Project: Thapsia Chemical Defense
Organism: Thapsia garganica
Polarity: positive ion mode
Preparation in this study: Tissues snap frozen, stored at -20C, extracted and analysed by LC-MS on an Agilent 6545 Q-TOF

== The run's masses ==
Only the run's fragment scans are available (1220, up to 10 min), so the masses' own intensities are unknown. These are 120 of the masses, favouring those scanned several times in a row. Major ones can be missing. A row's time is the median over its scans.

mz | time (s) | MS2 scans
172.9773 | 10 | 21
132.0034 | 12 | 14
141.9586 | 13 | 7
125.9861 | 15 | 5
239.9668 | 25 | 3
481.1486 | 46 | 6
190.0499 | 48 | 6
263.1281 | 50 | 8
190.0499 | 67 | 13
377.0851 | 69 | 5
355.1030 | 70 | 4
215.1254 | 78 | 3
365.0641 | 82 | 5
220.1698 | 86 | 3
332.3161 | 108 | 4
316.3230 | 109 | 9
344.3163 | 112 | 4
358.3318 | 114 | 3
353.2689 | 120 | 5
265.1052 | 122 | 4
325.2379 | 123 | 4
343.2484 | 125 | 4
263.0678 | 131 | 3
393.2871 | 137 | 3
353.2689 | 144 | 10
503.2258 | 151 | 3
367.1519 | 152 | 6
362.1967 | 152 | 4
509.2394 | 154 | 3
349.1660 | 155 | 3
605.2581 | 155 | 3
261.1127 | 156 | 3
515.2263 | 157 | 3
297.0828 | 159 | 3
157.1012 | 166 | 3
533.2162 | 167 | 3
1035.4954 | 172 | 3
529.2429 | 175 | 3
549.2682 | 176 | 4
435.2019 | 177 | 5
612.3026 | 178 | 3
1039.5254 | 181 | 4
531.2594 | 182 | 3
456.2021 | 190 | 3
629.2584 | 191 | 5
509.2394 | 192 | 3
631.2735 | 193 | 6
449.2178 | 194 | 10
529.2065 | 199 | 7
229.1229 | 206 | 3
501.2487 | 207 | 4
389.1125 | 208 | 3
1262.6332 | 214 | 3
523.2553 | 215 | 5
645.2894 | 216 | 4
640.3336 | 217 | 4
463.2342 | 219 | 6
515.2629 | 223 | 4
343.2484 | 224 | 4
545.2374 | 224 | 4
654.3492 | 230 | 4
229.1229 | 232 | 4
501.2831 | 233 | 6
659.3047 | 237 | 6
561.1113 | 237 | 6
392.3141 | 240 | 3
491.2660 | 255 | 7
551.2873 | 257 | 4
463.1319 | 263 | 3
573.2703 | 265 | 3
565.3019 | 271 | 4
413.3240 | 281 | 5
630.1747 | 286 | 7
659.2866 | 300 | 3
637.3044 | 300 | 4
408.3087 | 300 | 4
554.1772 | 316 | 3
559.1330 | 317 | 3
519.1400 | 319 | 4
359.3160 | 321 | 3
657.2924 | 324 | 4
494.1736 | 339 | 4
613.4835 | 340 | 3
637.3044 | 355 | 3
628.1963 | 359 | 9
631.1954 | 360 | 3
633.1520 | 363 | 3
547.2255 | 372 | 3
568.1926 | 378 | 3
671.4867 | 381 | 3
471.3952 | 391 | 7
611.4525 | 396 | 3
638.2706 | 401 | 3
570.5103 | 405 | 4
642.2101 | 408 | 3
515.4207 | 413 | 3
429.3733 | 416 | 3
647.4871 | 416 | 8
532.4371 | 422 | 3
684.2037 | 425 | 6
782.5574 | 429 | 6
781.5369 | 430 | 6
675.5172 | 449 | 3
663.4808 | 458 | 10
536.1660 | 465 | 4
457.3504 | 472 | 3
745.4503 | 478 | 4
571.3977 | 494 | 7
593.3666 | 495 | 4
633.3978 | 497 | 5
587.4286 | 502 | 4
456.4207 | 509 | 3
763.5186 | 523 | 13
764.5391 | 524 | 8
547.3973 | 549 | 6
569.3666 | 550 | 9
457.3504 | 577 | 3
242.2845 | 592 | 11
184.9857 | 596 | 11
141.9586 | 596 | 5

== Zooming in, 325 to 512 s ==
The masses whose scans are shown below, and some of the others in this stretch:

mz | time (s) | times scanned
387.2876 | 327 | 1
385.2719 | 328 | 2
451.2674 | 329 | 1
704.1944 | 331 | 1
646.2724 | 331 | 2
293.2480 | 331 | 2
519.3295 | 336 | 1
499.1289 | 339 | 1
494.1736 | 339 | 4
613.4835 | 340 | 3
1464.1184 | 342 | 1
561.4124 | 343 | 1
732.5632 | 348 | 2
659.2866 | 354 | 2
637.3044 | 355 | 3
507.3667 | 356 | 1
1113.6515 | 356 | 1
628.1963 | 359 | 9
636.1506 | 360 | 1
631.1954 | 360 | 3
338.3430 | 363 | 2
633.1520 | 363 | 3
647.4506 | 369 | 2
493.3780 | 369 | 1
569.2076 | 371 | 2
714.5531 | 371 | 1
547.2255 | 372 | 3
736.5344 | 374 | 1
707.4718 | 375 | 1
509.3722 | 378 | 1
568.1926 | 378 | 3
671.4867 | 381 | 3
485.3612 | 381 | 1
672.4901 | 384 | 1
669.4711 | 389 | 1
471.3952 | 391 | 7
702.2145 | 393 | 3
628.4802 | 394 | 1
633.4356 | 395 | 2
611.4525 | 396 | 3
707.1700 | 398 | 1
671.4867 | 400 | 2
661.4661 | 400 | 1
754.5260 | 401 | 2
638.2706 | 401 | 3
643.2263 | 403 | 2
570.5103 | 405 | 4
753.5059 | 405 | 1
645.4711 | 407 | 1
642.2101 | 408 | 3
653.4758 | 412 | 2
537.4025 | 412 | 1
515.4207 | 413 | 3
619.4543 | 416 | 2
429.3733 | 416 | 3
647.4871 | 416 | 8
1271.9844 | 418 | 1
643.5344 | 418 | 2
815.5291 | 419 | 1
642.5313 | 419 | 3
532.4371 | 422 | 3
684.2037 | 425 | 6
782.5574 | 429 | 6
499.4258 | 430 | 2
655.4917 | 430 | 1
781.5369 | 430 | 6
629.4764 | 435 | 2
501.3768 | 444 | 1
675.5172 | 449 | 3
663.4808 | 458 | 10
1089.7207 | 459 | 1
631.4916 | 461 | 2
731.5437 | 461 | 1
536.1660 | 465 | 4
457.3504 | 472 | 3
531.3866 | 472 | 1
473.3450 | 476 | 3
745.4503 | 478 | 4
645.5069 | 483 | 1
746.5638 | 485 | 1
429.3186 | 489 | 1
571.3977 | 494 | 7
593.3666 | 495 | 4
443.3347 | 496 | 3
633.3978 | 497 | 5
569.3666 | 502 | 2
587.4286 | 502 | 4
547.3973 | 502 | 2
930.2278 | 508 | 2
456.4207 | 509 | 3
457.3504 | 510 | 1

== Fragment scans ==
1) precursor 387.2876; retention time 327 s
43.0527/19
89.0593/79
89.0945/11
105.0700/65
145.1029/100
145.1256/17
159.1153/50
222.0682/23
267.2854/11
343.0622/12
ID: By mass alone: 105.0700 C8H9+, 89.0593 C4H9O2+. Commonly read as 89.0593 (polyethylene glycol unit), though other structures fit. Formula: undetermined. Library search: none.

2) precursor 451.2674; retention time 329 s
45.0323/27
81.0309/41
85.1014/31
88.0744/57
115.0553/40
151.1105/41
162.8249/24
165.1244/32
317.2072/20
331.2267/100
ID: By mass alone: 88.0744 C4H10NO+, 85.1014 C6H13+, 45.0323 C2H5O+. Formula: undetermined. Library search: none.

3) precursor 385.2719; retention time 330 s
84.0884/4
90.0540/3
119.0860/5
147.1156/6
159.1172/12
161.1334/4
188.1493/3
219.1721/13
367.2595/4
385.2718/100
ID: Ion formula probably C25H37O3+.
Assigned peaks: 385.2718 precursor; 367.2595 C25H35O2+ (H2O lost); 219.1721 C15H23O+; 159.1172 C12H15+; 147.1156 C11H15+; 119.0860 C9H11+
Candidates for C25H36O3 [M+H]+, with the chance of each: CC(=CCCC1=CC(=O)OC1)CCC1C2C(=O)CC(C)C3(C)CCC1(C)C23C, p=0.19; CC(C1C=CC(=O)O1)C1CCC2C3CC=C4CC(O)CCC4(C)C3CCC12C, p=0.06; CC(C)CC(=O)C1CCC2C3CC=C4C=C(C(=O)O)CCC4(C)C3CCC12C, p=0.05; none of these, p=0.70

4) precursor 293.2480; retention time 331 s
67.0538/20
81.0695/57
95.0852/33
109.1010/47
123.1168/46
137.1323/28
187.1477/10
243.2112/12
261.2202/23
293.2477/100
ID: Tentatively the lipid FA 18:3 methyl ester (C19H32O2, [M+H]+).
Assigned peaks: 293.2477 precursor; 261.2202 C18H29O+ (CH4O lost); 243.2112 C18H27+; 137.1323 C10H17+; 123.1168 C9H15+; 109.1010 C8H13+; 95.0852 C7H11+; 81.0695 C6H9+; 67.0538 C5H7+

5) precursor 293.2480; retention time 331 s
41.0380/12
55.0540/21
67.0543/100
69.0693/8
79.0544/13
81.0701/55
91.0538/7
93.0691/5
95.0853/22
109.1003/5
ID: Ion formula C19H33O2+; adduct and structure open. Likely class: Fatty Acyls.
Assigned peaks: 109.1003 C8H13+; 95.0853 C7H11+; 93.0691 C7H9+; 91.0538 C7H7+; 81.0701 C6H9+; 79.0544 C6H7+; 69.0693 C5H9+; 67.0543 C5H7+; 55.0540 C4H7+; 41.0380 C3H5+

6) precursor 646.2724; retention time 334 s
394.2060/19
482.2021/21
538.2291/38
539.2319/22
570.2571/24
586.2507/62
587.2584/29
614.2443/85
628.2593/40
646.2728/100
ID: Losses from the precursor: H2O to 628.2593, CH4O to 614.2443, C2H4O2 to 586.2507. Ranked ion formulas (unconfirmed): C29H44NO15+, score 0.66. Assuming C29H44NO15+: assigned ions: 628.2593 C29H42NO14+, 614.2443 C28H40NO14+, 586.2507 C27H40NO13+, 570.2571 C27H40NO12+, 539.2319 C23H39O14+, 538.2291 C26H36NO11+, 482.2021 C23H32NO10+, 394.2060 C17H32NO9+. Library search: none.

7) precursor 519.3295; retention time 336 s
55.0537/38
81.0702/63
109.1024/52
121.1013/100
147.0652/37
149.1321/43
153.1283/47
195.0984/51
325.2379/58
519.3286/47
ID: By mass alone: 149.1321 C11H17+, 121.1013 C9H13+, 81.0702 C6H9+, 55.0537 C4H7+. Formula: undetermined. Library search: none.

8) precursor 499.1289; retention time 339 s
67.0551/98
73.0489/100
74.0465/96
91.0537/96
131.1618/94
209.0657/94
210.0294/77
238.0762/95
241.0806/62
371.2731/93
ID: By mass alone: 91.0537 C7H7+, 67.0551 C5H7+. Commonly read as 91.0537 (benzyl or tropylium), though other structures fit. Formula: undetermined. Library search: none.

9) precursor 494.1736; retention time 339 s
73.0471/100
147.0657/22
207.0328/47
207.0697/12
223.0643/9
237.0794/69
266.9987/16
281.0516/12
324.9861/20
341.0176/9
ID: Likely siloxane background ion.

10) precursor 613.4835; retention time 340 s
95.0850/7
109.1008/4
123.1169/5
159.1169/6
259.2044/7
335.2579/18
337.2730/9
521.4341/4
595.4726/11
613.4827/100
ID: Ion formula C39H65O5+; adduct and structure open.
Assigned peaks: 613.4827 precursor; 595.4726 C39H63O4+ (H2O lost); 521.4341 C36H57O2+ (C3H8O3 lost); 337.2730 C21H37O3+; 335.2579 C21H35O3+; 259.2044 C18H27O+; 159.1169 C12H15+; 123.1169 C9H15+; 109.1008 C8H13+; 95.0850 C7H11+

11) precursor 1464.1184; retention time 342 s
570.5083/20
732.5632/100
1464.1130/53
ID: Ion formula probably C80H155N2O20+. Another ion of the same compound would help confirm this. Much of the strong signal is not assigned to this ion.

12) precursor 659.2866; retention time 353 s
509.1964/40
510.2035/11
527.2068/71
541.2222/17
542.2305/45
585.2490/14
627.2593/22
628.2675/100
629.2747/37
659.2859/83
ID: Ion C37H40N4NaO6+, likely [M+Na]+ of C37H40N4O6; structure open.
Assigned peaks: 659.2859 precursor; 629.2747 C36H38N4NaO5+ (CH2O lost); 628.2675 C36H37N4NaO5+•; 627.2593 C36H36N4NaO5+ (CH4O lost)
Candidates for C37H40N4O6 [M+Na]+, with the chance of each: C=CC1=C(C)C2=CC3=NC(=C(CC(=O)OC)C4=NC(=CC5=NC(=CC1=N2)C(C)=C5CC)C(C)=C4C(=O)OC)C(CCC(=O)OC)C3C, p=0.19; C=Cc1c2[nH]c(c1C)C=C1NC(=C3c4[nH]c(c(C)c4C(=O)C3C(=O)OC)C=c3[nH]c(c(C=O)c3CC)=C2)C(CCC(=O)OCC)C1C, p=0.19; none of these, p=0.62

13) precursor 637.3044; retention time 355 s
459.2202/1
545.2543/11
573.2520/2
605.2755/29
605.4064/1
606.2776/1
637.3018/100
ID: Elutes with scan 12, and together they fit one molecule, C37H40N4O6, as [M+Na]+ there and [M+H]+ here. So this ion is probably C37H41N4O6+.
Assigned peaks: 637.3018 precursor; 605.2755 C36H37N4O5+ (CH4O lost); 573.2520 C35H33N4O4+; 545.2543 C34H33N4O3+ (C3H8O3 lost)
Candidates for C37H40N4O6 [M+H]+, with the chance of each: C=Cc1c2[nH]c(c1C)C=C1NC(=C3c4[nH]c(c(C)c4C(=O)C3C(=O)OC)C=c3[nH]c(c(C=O)c3CC)=C2)C(CCC(=O)OCC)C1C, p=0.08; C=Cc1c(C)c2cc3nc(c(CC(=O)OC)c4nc(cc5[nH]c(cc1[nH]2)c(C)c5CC)C(C)=C4C(=O)OC)C(CCC(=O)OC)=C3C (in silico), p=0.08; none of these, p=0.84

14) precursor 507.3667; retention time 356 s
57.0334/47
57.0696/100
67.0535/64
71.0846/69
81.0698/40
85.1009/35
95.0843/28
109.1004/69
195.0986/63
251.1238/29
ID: Ion formula probably C28H52NaO6+.
Assigned peaks: 251.1238 C12H20NaO4+; 195.0986 C9H16NaO3+; 109.1004 C8H13+; 95.0843 C7H11+; 85.1009 C6H13+; 81.0698 C6H9+; 71.0846 C5H11+; 67.0535 C5H7+; 57.0696 C4H9+; 57.0334 C3H5O+

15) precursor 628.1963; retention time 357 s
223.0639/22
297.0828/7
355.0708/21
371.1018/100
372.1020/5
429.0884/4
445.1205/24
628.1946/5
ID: Likely siloxane background ion.

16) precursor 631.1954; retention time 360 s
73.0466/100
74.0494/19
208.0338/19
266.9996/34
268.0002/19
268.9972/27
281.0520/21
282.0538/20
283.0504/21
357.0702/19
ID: Likely siloxane background ion.

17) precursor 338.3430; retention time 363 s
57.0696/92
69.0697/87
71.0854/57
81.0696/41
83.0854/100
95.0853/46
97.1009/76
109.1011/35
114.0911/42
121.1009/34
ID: Ion C22H44NO+, likely [M+H]+ of C22H43NO; structure open.
Assigned peaks: 121.1009 C9H13+; 114.0911 C6H12NO+; 109.1011 C8H13+; 97.1009 C7H13+; 95.0853 C7H11+; 83.0854 C6H11+; 81.0696 C6H9+; 71.0854 C5H11+; 69.0697 C5H9+; 57.0696 C4H9+

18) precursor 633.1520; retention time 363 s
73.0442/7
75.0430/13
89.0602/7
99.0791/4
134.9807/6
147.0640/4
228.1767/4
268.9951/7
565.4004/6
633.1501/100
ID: By mass alone: 89.0602 C4H9O2+, 75.0430 C3H7O2+. Commonly read as 89.0602 (polyethylene glycol unit), though other structures fit. Formula: undetermined. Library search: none.

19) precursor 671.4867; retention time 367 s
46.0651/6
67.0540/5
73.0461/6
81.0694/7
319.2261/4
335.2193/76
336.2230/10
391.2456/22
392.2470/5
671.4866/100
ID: Ion formula probably C39H68NaO7+. A better scan would help confirm this.
Assigned peaks: 671.4866 precursor; 319.2261 C20H31O3+; 81.0694 C6H9+; 67.0540 C5H7+
Candidates for C39H68O7 [M+Na]+, with the chance of each: Uvaricin, CCCCCCCCCCC(OC(C)=O)C1CCC(C2CCC(C(O)CCCCCCCCCCCCC3=CC(C)OC3=O)O2)O1, p=0.13; CCCCCCCCCCCCC(OC(C)=O)C1CCC(C(CCCCCCCCCCCCC2=CC(C)OC2=O)OC(C)=O)O1, p=0.03; CCCCCCCCCCC(OC(C)=O)C1CCC(C2CCC(C(O)CCCCCCCCCCCCC3C=C(C)OC3=O)O2)O1, p=0.03; none of these, p=0.81

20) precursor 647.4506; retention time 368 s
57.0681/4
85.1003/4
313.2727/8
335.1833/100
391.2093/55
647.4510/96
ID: Ion C36H64NaO8+, likely [M+Na]+ of C36H64O8; structure open.
Assigned peaks: 647.4510 precursor; 391.2093 C20H32NaO6+; 313.2727 C19H37O3+

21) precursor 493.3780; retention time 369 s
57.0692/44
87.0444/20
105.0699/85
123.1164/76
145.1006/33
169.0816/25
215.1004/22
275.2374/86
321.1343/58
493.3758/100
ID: [M+Na]+ of C30H50N2O2; a weak lead is N-arachinoyl-5-hydroxytryptamide, CCCCCCCCCCCCCCCCCCCC(=O)NCCc1c[nH]c2ccc(O)cc12 or something close to it. Another ion of the same compound would help confirm this.
Assigned peaks: 493.3758 precursor; 275.2374 C19H31O+; 145.1006 C11H13+; 123.1164 C9H15+; 105.0699 C8H9+; 87.0444 C4H7O2+; 57.0692 C4H9+

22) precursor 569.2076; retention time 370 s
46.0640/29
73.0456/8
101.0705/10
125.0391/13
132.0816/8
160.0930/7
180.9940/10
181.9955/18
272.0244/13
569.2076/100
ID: [M+H]+ of C30H33ClN2O7; best candidate, uncertain: CCC(=O)c1ccc(Cl)cc1-c1cc(=O)n(C(CCOC(C)(C)C)C(=O)Nc2ccc(C(=O)O)cc2)cc1OC. A better scan would help confirm this.
Assigned peaks: 569.2076 precursor; 132.0816 C9H10N+; 101.0705 C4H9N2O+; 46.0640 C2H8N+
Candidates for C30H33ClN2O7 [M+H]+, with the chance of each: CCC(=O)c1ccc(Cl)cc1-c1cc(=O)n(C(CCOC(C)(C)C)C(=O)Nc2ccc(C(=O)O)cc2)cc1OC, p=0.60; none of these, p=0.40

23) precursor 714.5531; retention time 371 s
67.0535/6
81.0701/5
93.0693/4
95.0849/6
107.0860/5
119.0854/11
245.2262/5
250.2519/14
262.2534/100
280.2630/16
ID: Tentatively the lipid HexCer 34:2;O3 (C40H75NO9, [M+H]+).
Assigned peaks: 280.2630 C18H34NO+; 262.2534 C18H32N+; 250.2519 C17H32N+; 245.2262 C18H29+; 119.0854 C9H11+; 107.0860 C8H11+; 95.0849 C7H11+; 93.0693 C7H9+; 81.0701 C6H9+; 67.0535 C5H7+

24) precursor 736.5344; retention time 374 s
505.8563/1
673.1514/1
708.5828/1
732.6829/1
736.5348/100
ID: Appears at about the same time as scan 23, and the two masses fit one molecule, C40H75NO9, as [M+H]+ there and [M+Na]+ here. That would make the ion C40H75NNaO9+.

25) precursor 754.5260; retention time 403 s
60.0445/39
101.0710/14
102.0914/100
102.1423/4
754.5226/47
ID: By mass alone: 101.0710 C4H9N2O+, 60.0445 C2H6NO+. Formula: undetermined. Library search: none.

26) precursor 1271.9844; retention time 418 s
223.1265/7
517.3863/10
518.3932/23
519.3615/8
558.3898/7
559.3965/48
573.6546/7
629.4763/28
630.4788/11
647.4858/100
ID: Ion formula probably C74H136NaO14+. Another ion of the same compound would help confirm this. Much of the strong signal is not assigned to this ion.

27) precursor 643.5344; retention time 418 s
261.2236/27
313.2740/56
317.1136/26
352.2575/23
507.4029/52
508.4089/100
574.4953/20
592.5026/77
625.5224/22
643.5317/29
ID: Losses from the precursor: H2O to 625.5224. Formula: undetermined. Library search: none.

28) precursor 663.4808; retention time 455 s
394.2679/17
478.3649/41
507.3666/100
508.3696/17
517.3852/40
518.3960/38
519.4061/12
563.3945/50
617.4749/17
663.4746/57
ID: Ion formula probably C37H68NaO8+.
Assigned peaks: 663.4746 precursor; 617.4749 C36H66NaO6+ (CH2O2 lost); 563.3945 C31H56NaO7+; 519.4061 C32H55O5+; 517.3852 C30H54NaO5+
Candidates for C37H68O8 [M+Na]+, with the chance of each: 6,16,22,32-tetrahydroxyheptatriacontane-8,14,24,30-tetrone, CCCCCC(O)CC(=O)CCCCCC(=O)CC(O)CCCCCC(O)CC(=O)CCCCCC(=O)CC(O)CCCCC, p=0.12; none of these, p=0.88

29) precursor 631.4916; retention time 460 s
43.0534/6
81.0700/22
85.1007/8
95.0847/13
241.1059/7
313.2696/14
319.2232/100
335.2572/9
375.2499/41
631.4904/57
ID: Ion C37H68NaO6+, likely [M+Na]+ of C37H68O6; structure open.
Assigned peaks: 631.4904 precursor; 375.2499 C21H36NaO4+; 319.2232 C18H32NaO3+; 241.1059 C12H17O5+; 95.0847 C7H11+; 85.1007 C6H13+; 81.0700 C6H9+; 43.0534 C3H7+

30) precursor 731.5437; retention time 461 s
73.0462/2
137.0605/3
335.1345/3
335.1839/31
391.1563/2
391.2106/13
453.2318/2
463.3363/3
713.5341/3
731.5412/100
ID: By mass alone: 137.0605 C8H9O2+. Ranked ion formulas (unconfirmed): C39H75N2O10+, score 0.09. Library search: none.

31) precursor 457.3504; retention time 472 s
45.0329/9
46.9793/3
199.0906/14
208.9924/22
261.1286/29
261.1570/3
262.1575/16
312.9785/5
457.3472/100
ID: Ion formula probably C24H50NaO6+. A better scan would help confirm this.

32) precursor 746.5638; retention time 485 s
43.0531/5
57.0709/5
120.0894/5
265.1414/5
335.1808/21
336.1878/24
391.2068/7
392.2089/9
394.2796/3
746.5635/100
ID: By mass alone: 57.0709 C4H9+, 43.0531 C3H7+. Formula: undetermined. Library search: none.

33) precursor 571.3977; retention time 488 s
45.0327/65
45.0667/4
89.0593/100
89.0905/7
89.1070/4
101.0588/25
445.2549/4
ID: By mass alone: 89.0593 C4H9O2+, 45.0327 C2H5O+. Commonly read as 89.0593 (polyethylene glycol unit), though other structures fit. Formula: undetermined. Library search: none.

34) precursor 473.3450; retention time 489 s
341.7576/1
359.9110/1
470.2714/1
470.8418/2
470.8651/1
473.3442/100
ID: Ion formula probably C24H50NaO7+. A better scan would help confirm this.

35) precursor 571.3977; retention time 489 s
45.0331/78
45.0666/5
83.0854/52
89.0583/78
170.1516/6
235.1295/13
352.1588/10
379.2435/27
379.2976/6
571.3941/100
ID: By mass alone: 89.0583 C4H9O2+, 83.0854 C6H11+, 45.0331 C2H5O+. Commonly read as 89.0583 (polyethylene glycol unit), though other structures fit. Formula: undetermined. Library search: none.

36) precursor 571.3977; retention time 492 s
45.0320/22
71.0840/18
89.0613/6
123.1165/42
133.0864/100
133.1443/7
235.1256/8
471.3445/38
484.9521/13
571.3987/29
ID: By mass alone: 133.1443 C5H17N4+, 123.1165 C9H15+. Formula: undetermined. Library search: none.

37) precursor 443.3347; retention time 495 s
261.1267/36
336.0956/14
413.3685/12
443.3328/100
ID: Ion formula probably C23H48NaO6+. A better scan would help confirm this.

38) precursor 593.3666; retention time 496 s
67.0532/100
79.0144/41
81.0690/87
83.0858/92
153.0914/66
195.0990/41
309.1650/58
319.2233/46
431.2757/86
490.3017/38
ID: Ion formula probably C33H53O9+. This spectrum alone may not be enough to confirm it.
Assigned peaks: 431.2757 C26H39O5+; 309.1650 C24H21+; 153.0914 C9H13O2+; 83.0858 C6H11+; 81.0690 C6H9+; 67.0532 C5H7+

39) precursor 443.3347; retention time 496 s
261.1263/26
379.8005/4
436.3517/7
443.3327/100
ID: Ion formula probably C23H48NaO6+. A better scan would help confirm this.

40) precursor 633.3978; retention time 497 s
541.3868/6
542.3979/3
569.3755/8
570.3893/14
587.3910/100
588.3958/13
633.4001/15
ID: Ion formula probably C36H57O9+. A better scan would help confirm this.
Assigned peaks: 633.4001 precursor; 587.3910 C35H55O7+ (CH2O2 lost); 570.3893 C35H54O6+•; 541.3868 C34H53O5+ (C2H4O4 lost)

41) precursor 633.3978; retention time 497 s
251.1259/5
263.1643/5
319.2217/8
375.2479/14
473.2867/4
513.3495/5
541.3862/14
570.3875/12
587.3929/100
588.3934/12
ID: Ion formula probably C36H57O9+. A better scan would help confirm this.
Assigned peaks: 587.3929 C35H55O7+ (CH2O2 lost); 570.3875 C35H54O6+•; 541.3862 C34H53O5+ (C2H4O4 lost); 263.1643 C16H23O3+; 251.1259 C14H19O4+

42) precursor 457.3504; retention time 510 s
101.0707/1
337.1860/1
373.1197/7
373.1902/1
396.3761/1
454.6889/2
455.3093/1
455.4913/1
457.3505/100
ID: Ion formula probably C24H50NaO6+. A better scan would help confirm this.

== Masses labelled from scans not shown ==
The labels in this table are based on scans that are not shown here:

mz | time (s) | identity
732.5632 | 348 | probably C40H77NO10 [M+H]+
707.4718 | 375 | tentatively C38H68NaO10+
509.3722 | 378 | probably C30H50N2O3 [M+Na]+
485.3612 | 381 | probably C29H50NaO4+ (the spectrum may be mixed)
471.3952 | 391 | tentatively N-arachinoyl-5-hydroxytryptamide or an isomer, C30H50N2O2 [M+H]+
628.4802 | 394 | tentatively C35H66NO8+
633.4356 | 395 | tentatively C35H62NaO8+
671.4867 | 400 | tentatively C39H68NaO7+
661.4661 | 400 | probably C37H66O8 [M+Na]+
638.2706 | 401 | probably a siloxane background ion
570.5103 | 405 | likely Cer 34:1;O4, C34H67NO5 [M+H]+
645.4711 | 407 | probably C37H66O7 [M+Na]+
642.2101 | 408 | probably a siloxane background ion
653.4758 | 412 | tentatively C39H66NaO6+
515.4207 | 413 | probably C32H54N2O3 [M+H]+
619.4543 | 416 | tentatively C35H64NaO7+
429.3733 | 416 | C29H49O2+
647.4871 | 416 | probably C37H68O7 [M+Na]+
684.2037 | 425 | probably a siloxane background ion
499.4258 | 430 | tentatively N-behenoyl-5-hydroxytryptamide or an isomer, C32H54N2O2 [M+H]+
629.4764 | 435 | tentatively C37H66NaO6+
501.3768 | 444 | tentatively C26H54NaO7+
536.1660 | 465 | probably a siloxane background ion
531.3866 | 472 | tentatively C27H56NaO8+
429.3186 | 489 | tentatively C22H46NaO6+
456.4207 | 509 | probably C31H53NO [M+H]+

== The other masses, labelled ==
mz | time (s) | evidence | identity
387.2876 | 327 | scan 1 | unlabelled
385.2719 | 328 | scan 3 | tentatively C25H37O3+
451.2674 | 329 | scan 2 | unlabelled
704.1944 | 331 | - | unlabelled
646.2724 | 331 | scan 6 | unlabelled
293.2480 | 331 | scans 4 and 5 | tentatively FA 18:3 methyl ester, C19H32O2 [M+H]+
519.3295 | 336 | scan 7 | unlabelled
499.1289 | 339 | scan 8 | unlabelled
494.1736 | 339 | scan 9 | probably a siloxane background ion
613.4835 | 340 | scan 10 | C39H65O5+
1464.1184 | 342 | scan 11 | tentatively C80H155N2O20+ (the spectrum may be mixed)
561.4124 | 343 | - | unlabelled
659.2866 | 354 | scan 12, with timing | probably [M+Na]+ of the molecule that gives 637.3044 (C37H40N4O6)
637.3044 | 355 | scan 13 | probably C37H40N4O6 [M+H]+
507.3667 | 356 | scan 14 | tentatively C28H52NaO6+
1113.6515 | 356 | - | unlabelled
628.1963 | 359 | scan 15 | probably a siloxane background ion
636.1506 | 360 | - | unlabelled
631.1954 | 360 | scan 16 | probably a siloxane background ion
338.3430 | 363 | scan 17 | probably C22H43NO [M+H]+
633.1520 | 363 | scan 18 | unlabelled
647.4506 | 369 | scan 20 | probably C36H64O8 [M+Na]+
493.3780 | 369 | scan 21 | tentatively N-arachinoyl-5-hydroxytryptamide or an isomer, C30H50N2O2 [M+Na]+
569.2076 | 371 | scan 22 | tentatively CCC(=O)c1ccc(Cl)cc1-c1cc(=O)n(C(CCOC(C)(C)C)C(=O)Nc2ccc(C(=O)O)cc2)cc1OC, C30H33ClN2O7 [M+H]+
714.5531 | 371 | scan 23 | tentatively HexCer 34:2;O3, C40H75NO9 [M+H]+
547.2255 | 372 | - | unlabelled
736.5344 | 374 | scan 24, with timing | probably [M+Na]+ of the molecule that gives 714.5531 (tentatively HexCer 34:2;O3)
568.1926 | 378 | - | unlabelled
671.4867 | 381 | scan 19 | tentatively C39H68NaO7+
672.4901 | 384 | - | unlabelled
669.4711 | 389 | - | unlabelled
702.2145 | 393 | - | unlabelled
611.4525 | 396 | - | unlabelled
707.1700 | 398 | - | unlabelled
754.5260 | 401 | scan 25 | unlabelled
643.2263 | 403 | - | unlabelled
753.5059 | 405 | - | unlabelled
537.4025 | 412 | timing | probably [M+Na]+ of the molecule that gives 515.4207 (C32H54N2O3)
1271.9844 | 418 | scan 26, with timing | probably [2M+Na]+ of the molecule that gives 647.4871 (C37H68O7)
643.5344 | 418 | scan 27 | unlabelled
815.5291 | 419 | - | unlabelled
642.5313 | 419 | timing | probably [M+NH4]+ of the molecule that gives 647.4871 (C37H68O7)
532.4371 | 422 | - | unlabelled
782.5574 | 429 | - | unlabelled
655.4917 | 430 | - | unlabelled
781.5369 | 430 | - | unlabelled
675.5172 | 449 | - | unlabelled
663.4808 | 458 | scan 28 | tentatively C37H68NaO8+
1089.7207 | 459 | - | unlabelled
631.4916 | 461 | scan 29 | probably C37H68O6 [M+Na]+
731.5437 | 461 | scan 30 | unlabelled
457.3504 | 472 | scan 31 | tentatively C24H50NaO6+
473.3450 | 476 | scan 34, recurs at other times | tentatively C24H50NaO7+ (perhaps background, or a peak's tail)
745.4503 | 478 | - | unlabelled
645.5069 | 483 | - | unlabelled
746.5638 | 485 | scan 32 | unlabelled
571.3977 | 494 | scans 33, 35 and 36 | unlabelled
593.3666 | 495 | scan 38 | tentatively C33H53O9+
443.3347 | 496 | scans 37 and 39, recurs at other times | tentatively C23H48NaO6+ (perhaps background, or a peak's tail)
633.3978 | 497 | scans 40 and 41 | tentatively C36H57O9+
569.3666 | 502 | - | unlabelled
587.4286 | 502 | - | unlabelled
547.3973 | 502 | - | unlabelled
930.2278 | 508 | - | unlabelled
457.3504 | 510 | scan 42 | tentatively C24H50NaO6+

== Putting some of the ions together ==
- At 355 s, 2 masses probably come from one molecule, C37H40N4O6: 637.3044 [M+H]+ and 659.2866 [M+Na]+.
- At 371 s, 2 masses probably come from one molecule, tentatively HexCer 34:2;O3 (C40H75NO9): 714.5531 [M+H]+ and 736.5344 [M+Na]+.
- At 413 s, 2 masses probably come from one molecule, C32H54N2O3: 515.4207 [M+H]+ and 537.4025 [M+Na]+.
- At 416 s, 3 masses probably come from one molecule, C37H68O7: 647.4871 [M+Na]+, 642.5313 [M+NH4]+ and 1271.9844 [2M+Na]+.